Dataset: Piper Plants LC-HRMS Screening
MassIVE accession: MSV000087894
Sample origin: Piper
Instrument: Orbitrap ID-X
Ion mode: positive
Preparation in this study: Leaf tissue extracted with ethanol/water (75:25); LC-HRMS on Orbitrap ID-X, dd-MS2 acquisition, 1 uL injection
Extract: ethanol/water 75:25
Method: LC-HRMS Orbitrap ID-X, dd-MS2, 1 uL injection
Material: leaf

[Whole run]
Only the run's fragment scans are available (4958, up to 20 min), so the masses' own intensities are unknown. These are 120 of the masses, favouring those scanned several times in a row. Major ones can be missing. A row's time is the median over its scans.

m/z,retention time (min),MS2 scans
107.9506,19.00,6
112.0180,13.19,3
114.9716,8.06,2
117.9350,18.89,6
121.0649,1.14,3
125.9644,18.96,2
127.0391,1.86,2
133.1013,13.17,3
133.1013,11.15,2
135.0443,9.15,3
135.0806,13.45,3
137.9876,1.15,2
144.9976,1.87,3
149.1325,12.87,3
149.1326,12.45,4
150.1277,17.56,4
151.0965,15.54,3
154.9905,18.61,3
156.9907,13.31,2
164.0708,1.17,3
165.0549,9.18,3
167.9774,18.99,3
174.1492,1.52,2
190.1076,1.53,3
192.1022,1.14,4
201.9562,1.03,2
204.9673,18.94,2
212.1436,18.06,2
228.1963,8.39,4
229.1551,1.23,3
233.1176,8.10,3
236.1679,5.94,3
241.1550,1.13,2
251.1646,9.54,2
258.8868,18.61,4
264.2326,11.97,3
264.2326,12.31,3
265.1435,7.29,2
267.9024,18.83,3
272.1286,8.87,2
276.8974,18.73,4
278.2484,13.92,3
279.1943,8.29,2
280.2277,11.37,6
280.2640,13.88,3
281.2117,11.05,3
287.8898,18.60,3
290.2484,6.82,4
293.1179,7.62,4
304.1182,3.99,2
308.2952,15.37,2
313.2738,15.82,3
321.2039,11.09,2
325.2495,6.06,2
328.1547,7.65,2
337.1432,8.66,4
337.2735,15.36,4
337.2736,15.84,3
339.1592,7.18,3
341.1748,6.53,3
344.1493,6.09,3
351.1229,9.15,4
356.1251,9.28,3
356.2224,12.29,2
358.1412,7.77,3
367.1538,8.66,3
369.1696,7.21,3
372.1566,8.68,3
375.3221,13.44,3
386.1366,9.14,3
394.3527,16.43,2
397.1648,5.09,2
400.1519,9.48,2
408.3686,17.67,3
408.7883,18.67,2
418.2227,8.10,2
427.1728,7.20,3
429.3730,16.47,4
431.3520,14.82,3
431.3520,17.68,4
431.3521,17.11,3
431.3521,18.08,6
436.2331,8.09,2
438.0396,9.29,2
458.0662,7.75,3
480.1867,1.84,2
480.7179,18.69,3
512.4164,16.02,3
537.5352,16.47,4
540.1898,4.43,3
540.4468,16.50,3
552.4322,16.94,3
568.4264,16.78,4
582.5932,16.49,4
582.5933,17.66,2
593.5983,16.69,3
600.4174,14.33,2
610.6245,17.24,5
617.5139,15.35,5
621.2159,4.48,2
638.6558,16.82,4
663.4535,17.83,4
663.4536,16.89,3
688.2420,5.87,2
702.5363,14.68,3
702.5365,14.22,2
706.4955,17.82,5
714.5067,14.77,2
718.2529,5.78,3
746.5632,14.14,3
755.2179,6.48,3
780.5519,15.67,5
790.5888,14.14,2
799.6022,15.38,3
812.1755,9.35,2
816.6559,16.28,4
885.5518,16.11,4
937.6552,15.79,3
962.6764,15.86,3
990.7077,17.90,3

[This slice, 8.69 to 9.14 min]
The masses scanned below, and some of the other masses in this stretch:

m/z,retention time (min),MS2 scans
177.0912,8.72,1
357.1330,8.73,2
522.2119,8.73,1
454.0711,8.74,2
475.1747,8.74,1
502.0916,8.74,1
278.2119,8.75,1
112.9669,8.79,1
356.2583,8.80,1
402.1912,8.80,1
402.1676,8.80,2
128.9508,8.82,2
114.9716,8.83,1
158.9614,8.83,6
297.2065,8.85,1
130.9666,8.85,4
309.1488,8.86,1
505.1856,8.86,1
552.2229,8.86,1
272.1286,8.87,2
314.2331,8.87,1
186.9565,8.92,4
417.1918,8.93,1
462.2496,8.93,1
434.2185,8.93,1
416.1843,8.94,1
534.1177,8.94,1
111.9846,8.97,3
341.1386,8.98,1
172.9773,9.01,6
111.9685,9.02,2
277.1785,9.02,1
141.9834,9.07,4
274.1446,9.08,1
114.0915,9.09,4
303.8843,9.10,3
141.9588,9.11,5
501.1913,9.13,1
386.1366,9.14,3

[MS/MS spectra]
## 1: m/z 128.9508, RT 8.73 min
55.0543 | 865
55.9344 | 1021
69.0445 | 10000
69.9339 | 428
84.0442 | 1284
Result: Ion formula probably C2H3Cl2O2+. This spectrum alone may not be enough to confirm it. Much of the strong signal is not assigned to this ion.

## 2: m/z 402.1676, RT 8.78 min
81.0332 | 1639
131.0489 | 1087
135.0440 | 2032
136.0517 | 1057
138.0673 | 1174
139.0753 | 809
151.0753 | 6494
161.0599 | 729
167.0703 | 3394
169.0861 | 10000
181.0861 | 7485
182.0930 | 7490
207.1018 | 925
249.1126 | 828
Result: Tentative formulas, best first: C18H29NO7P+, score 0.10. Fragments with one fitting formula: 169.0861 C9H13O3+, 167.0703 C9H11O3+, 151.0753 C9H11O2+, 81.0332 C5H5O+.

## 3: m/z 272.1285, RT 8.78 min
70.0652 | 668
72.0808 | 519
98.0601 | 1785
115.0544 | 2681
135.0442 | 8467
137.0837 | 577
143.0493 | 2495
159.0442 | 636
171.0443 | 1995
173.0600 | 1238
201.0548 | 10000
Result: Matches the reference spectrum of Piperyline. Formula C16H17NO3, ion [M+H]+, structure O=C(C=CC=Cc1ccc2c(c1)OCO2)N1CCCC1. Compound class: Organoheterocyclic compounds / Benzodioxoles.
Peaks: 98.0601 C5H8NO+ (loss of C11H10O2); 115.0544 C9H7+ (loss of C7H11NO3); 135.0442 C8H7O2+ (loss of C8H11NO); 143.0493 C10H7O+ (loss of C6H11NO2); 159.0442 C10H7O2+ (loss of C6H11NO); 171.0443 C11H7O2+ (loss of C5H11NO); 173.0600 C11H9O2+ (loss of C5H9NO); 201.0548 C12H9O3+ (loss of C4H9N)

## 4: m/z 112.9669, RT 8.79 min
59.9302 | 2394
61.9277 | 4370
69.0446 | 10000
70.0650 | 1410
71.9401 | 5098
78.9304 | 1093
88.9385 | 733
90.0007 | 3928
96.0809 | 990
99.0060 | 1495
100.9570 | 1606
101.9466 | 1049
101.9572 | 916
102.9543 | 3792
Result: Likely inorganic or metal-containing ion. (p = 0.80)

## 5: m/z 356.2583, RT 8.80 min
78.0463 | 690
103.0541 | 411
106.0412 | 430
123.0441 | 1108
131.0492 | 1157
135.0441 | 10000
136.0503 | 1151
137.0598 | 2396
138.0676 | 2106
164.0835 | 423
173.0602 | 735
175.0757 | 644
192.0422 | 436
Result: Ion formula probably C23H34NO2+. (p = 0.77).
Peaks: 103.0541 C8H7+; 123.0441 C7H7O2+; 131.0492 C9H7O+; 135.0441 C8H7O2+; 137.0598 C8H9O2+; 138.0676 C8H10O2+•; 173.0602 C11H9O2+ (loss of C12H25N); 175.0757 C11H11O2+ (loss of C12H23N)

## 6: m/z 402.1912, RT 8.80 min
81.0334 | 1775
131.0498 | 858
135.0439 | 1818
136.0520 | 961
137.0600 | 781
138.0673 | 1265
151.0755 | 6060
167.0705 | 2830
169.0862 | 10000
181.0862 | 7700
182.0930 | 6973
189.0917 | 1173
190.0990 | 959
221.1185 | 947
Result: Ion formula probably C22H28NO6+. (p = 0.80).
Peaks: 81.0334 C5H5O+; 131.0498 C9H7O+; 135.0439 C8H7O2+; 137.0600 C8H9O2+; 138.0673 C8H10O2+•; 151.0755 C9H11O2+; 167.0705 C9H11O3+; 169.0862 C9H13O3+; 181.0862 C10H13O3+; 182.0930 C10H14O3+•; 189.0917 C12H13O2+

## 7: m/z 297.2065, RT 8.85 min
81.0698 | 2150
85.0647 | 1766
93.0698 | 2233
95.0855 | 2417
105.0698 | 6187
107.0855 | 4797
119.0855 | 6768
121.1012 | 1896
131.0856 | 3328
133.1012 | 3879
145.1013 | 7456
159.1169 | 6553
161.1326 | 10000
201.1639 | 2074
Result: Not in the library, but it fragments like Deoxyartemisinin (CC1CCC2C(C)C(=O)OC3OC4(C)CCC1C32O4) offset by +30.0470 = +C2H6. Formula C17H28O4, [M+H]+. Treat the relationship as a lead only.
Peaks: 81.0698 C6H9+; 85.0647 C5H9O+; 93.0698 C7H9+; 95.0855 C7H11+; 105.0698 C8H9+ (loss of C9H20O4); 107.0855 C8H11+ (loss of C9H18O4); 119.0855 C9H11+ (loss of C8H18O4); 121.1012 C9H13+ (loss of C8H16O4); 131.0856 C10H11+; 133.1012 C10H13+ (loss of C7H16O4); 145.1013 C11H13+; 159.1169 C12H15+; 161.1326 C12H17+ (loss of C5H12O4)

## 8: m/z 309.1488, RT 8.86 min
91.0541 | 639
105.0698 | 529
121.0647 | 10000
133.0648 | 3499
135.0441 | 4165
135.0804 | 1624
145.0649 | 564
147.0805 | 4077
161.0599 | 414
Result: C20H21O3+; most likely C20H20O3 as [M+H]+. No structure assigned. (p = 0.72).
Peaks: 91.0541 C7H7+; 105.0698 C8H9+; 121.0647 C8H9O+ (loss of C12H12O2); 133.0648 C9H9O+ (loss of C11H12O2); 135.0441 C8H7O2+ (loss of C12H14O); 135.0804 C9H11O+ (loss of C11H10O2); 145.0649 C10H9O+ (loss of C10H12O2); 147.0805 C10H11O+ (loss of C10H10O2); 161.0599 C10H9O2+ (loss of C10H12O)

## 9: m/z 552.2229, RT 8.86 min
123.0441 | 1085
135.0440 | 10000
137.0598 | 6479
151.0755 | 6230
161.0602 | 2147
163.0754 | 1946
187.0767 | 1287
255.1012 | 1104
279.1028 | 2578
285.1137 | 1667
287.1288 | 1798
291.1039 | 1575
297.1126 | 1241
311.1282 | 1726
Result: Fragments with one fitting formula: 151.0755 C9H11O2+, 137.0598 C8H9O2+, 123.0441 C7H7O2+.

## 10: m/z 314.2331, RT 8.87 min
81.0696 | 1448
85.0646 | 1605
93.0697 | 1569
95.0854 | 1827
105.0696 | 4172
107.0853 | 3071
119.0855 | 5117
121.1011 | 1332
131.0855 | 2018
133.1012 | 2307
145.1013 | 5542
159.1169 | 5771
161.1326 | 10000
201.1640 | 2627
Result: Comes out with scan 7, and the two masses fit one molecule, C17H28O4, as [M+H]+ there and [M+NH4]+ here. So this ion is probably C17H32NO4+.
Peaks: 81.0696 C6H9+; 85.0646 C5H9O+; 93.0697 C7H9+; 95.0854 C7H11+; 105.0696 C8H9+; 107.0853 C8H11+; 119.0855 C9H11+; 121.1011 C9H13+ (loss of C8H19NO4); 131.0855 C10H11+; 133.1012 C10H13+; 145.1013 C11H13+; 159.1169 C12H15+; 161.1326 C12H17+; 201.1640 C15H21+

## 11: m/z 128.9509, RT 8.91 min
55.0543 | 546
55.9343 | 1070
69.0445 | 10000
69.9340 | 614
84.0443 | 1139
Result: Ion formula probably C2H3Cl2O2+. This spectrum alone may not be enough to confirm it. Much of the strong signal is not assigned to this ion.

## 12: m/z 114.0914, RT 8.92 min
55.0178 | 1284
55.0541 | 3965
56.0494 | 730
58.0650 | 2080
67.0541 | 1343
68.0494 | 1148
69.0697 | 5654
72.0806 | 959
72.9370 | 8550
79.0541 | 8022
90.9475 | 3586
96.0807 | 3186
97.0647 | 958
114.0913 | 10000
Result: C6H12NO+; most likely C6H11NO as [M+H]+. No structure assigned. (p = 0.79).
Peaks: 55.0178 C3H3O+ (loss of C3H9N); 55.0541 C4H7+ (loss of C2H5NO); 56.0494 C3H6N+ (loss of C3H6O); 58.0650 C3H8N+ (loss of C3H4O); 67.0541 C5H7+ (loss of CH5NO); 68.0494 C4H6N+ (loss of C2H6O); 69.0697 C5H9+ (loss of CH3NO); 72.0806 C4H10N+ (loss of C2H2O); 79.0541 C6H7+ (loss of H2O + NH3); 96.0807 C6H10N+ (loss of H2O); 97.0647 C6H9O+ (loss of NH3); 114.0913 C6H12NO+ (precursor)
Candidates, with the chance of each: Caprolactam, OC1=NCCCCC1 as [M+H]+ 12%; Aminocaproic acid, NCCCCCC(=O)O as [M+H-H2O]+ 4%; Leucine, CC(C)CC(N)C(=O)O as [M+H-H2O]+ 4%; 3-iminohexan-2-one, CCCC(=N)C(C)=O as [M+H]+ 3%; other 77%

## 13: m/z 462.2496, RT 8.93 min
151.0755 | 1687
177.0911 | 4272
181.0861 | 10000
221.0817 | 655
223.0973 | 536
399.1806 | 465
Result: Ion formula probably C25H36NO7+. (p = 0.73).
Peaks: 151.0755 C9H11O2+; 177.0911 C11H13O2+; 181.0861 C10H13O3+; 223.0973 C12H15O4+; 399.1806 C23H27O6+

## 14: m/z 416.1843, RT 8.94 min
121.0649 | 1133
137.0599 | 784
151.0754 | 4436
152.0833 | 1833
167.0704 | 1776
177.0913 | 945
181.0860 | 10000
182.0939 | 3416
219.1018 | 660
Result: Tentative formulas, best first: C19H31NO7P+, score 0.09. Fragments with one fitting formula: 167.0704 C9H11O3+, 151.0754 C9H11O2+, 137.0599 C8H9O2+, 121.0649 C8H9O+.

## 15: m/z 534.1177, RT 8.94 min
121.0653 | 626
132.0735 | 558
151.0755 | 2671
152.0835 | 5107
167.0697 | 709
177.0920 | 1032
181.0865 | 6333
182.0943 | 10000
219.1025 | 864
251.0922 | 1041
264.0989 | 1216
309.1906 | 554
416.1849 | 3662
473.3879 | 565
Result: Fragments with one fitting formula: 151.0755 C9H11O2+, 121.0653 C8H9O+.

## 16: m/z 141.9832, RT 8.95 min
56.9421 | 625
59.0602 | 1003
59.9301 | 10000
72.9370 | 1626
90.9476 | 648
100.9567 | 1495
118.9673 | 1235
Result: Likely inorganic or metal-containing ion. (p = 0.80)

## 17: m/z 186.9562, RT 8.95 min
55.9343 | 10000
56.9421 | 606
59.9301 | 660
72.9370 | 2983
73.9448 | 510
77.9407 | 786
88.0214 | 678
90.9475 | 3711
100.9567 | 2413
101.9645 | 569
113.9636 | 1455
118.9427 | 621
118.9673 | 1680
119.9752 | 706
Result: Likely inorganic or metal-containing ion. (p = 0.80)

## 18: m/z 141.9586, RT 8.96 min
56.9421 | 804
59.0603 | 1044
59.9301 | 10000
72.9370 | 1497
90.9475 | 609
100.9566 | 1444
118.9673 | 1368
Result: Likely inorganic or metal-containing ion. (p = 0.80)

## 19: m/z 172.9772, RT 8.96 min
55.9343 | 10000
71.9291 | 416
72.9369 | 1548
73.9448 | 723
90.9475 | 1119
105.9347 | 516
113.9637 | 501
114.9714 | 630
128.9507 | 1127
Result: Likely inorganic or metal-containing ion. (p = 0.80)

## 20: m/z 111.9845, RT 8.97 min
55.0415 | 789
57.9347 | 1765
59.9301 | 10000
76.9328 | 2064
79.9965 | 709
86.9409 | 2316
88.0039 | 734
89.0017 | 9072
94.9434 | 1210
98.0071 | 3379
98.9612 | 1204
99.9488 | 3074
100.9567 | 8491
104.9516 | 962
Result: Likely inorganic or metal-containing ion. (p = 0.80)

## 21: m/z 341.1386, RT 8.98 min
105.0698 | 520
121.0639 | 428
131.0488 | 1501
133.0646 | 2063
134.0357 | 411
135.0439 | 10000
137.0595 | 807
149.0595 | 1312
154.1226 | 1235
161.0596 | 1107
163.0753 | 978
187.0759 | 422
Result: C20H21O5+; most likely C20H20O5 as [M+H]+. No structure assigned. (p = 0.75).
Peaks: 105.0698 C8H9+; 121.0639 C8H9O+; 131.0488 C9H7O+; 133.0646 C9H9O+; 135.0439 C8H7O2+; 137.0595 C8H9O2+; 149.0595 C9H9O2+ (loss of C11H12O3); 161.0596 C10H9O2+ (loss of C10H12O3); 163.0753 C10H11O2+ (loss of C10H10O3); 187.0759 C12H11O2+ (loss of C8H10O3)
Candidates for C20H20O5 [M+H]+, with the chance of each: Futoenone, COC1=CC23CC(CC(c4ccc5c(c4)OCO5)C2C)OC3=CC1=O 8%; c1cc(CC2COCC2Cc2ccc3c(c2)OCO3)c2c(c1)OCO2 4%; Zuonin A, CC1C(c2ccc3c(c2)OCO3)OC(c2ccc3c(c2)OCO3)C1C 4%; C=CCC1(C(C)Cc2ccc3c(c2)OCO3)C=C2OCOC2=CC1=O 4%; other 80%

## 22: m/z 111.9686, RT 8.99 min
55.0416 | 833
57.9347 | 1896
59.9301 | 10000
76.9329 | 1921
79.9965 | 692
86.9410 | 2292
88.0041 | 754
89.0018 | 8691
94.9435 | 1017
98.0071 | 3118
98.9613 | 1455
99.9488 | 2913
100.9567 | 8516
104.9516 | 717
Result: Likely inorganic or metal-containing ion. (p = 0.80)

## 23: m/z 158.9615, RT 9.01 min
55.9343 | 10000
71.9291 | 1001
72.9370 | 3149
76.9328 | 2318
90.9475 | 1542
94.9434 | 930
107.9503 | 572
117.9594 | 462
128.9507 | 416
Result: Likely salt cluster ion. (p = 0.80)

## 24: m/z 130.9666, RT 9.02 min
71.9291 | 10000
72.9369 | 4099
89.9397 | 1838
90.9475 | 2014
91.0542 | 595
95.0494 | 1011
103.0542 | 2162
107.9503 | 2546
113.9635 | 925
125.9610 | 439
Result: Likely inorganic or metal-containing ion. (p = 0.80)

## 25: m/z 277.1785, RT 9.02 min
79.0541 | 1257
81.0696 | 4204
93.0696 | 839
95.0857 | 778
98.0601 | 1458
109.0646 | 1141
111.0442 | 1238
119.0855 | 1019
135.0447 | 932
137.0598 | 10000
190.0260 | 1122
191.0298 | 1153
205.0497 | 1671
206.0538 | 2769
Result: Fragments with one fitting formula: 137.0598 C8H9O2+, 119.0855 C9H11+, 111.0442 C6H7O2+, 109.0646 C7H9O+, 98.0601 C5H8NO+, 95.0857 C7H11+, 93.0696 C7H9+, 81.0696 C6H9+, 79.0541 C6H7+.

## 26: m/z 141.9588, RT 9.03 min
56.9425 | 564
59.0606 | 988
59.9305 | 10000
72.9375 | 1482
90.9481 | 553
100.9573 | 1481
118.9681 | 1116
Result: Likely inorganic or metal-containing ion. (p = 0.80)

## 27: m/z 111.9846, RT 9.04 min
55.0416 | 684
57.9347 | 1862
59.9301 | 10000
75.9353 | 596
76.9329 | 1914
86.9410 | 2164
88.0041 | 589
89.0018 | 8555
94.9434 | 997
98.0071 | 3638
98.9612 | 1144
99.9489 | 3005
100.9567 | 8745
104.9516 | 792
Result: Likely inorganic or metal-containing ion. (p = 0.80)

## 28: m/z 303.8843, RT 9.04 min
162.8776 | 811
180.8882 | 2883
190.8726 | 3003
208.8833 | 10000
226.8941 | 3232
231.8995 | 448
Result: Likely inorganic or metal-containing ion. (p = 0.80)

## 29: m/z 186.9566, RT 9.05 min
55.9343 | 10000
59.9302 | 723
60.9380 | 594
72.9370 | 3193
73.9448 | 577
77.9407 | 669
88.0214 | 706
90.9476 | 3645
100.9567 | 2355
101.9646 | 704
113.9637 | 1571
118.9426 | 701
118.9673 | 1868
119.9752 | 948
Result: Likely inorganic or metal-containing ion. (p = 0.80)

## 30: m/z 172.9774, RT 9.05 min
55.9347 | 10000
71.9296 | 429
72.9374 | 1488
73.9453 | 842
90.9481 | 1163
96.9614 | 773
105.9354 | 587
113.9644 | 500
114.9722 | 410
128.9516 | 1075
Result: Likely inorganic or metal-containing ion. (p = 0.80)

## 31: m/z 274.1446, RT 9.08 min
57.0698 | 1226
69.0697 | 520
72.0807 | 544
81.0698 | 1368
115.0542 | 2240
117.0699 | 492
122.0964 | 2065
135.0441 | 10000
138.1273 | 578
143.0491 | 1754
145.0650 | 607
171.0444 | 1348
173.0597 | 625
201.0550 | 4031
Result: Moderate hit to Piperlonguminine, CC(C)CNC(=O)C=CC=Cc1ccc2c(c1)OCO2; C16H19NO3 as [M+H]+. The formula is firmer than the structure.
Peaks: 57.0698 C4H9+; 115.0542 C9H7+ (loss of C7H13NO3); 117.0699 C9H9+ (loss of C7H11NO3); 135.0441 C8H7O2+ (loss of C8H13NO); 143.0491 C10H7O+ (loss of C6H13NO2); 145.0650 C10H9O+ (loss of C6H11NO2); 171.0444 C11H7O2+ (loss of C5H13NO); 173.0597 C11H9O2+ (loss of C5H11NO); 201.0550 C12H9O3+ (loss of C4H11N)

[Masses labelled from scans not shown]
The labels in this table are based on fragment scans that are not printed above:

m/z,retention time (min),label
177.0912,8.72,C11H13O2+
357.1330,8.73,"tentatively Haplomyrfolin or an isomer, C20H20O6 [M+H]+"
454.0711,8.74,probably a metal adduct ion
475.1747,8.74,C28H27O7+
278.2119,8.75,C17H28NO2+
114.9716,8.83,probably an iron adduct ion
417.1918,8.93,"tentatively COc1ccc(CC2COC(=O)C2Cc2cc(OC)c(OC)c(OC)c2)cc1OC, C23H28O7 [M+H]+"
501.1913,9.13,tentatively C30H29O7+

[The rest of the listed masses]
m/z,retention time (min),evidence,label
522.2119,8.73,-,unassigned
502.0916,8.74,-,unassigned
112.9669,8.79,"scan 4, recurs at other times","probably an inorganic or metal-containing ion (perhaps background, or a peak's tail)"
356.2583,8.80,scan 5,tentatively C23H34NO2+
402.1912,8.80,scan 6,tentatively C22H28NO6+
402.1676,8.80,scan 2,unassigned
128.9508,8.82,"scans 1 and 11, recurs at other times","tentatively C2H3Cl2O2+ (the spectrum may be mixed) (perhaps background, or a peak's tail)"
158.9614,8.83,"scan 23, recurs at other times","probably a salt cluster ion (perhaps background, or a peak's tail)"
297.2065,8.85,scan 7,probably C17H28O4 [M+H]+
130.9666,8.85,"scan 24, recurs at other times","probably an inorganic or metal-containing ion (perhaps background, or a peak's tail)"
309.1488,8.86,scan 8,probably C20H20O3 [M+H]+
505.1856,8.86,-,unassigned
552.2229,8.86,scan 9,unassigned
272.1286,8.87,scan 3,"putatively Piperyline, C16H17NO3 [M+H]+"
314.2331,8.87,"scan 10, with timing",probably [M+NH4]+ of the molecule that gives 297.2065 (C17H28O4)
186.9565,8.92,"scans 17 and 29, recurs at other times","probably an inorganic or metal-containing ion (perhaps background, or a peak's tail)"
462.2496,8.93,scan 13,tentatively C25H36NO7+
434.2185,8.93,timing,probably [M+NH4]+ of the molecule that gives 417.1918 (C23H28O7)
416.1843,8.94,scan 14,unassigned
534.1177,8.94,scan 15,unassigned
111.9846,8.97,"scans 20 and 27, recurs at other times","probably an inorganic or metal-containing ion (perhaps background, or a peak's tail)"
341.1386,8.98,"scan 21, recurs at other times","probably C20H20O5 [M+H]+ (perhaps background, or a peak's tail)"
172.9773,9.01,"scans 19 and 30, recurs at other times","probably an inorganic or metal-containing ion (perhaps background, or a peak's tail)"
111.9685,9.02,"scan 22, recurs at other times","probably an inorganic or metal-containing ion (perhaps background, or a peak's tail)"
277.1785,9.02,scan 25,unassigned
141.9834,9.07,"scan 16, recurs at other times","probably an inorganic or metal-containing ion (perhaps background, or a peak's tail)"
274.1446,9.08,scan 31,"tentatively Piperlonguminine or an isomer, C16H19NO3 [M+H]+"
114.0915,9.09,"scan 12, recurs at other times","probably C6H11NO [M+H]+ (perhaps background, or a peak's tail)"
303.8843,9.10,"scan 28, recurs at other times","probably an inorganic or metal-containing ion (perhaps background, or a peak's tail)"
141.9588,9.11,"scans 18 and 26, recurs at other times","probably an inorganic or metal-containing ion (perhaps background, or a peak's tail)"
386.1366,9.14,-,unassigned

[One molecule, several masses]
- At 8.85 min, 2 masses probably come from one molecule, C17H28O4: 297.2065 [M+H]+ and 314.2331 [M+NH4]+.
- At 8.93 min, 2 masses probably come from one molecule, tentatively COc1ccc(CC2COC(=O)C2Cc2cc(OC)c(OC)c(OC)c2)cc1OC (C23H28O7): 417.1918 [M+H]+ and 434.2185 [M+NH4]+.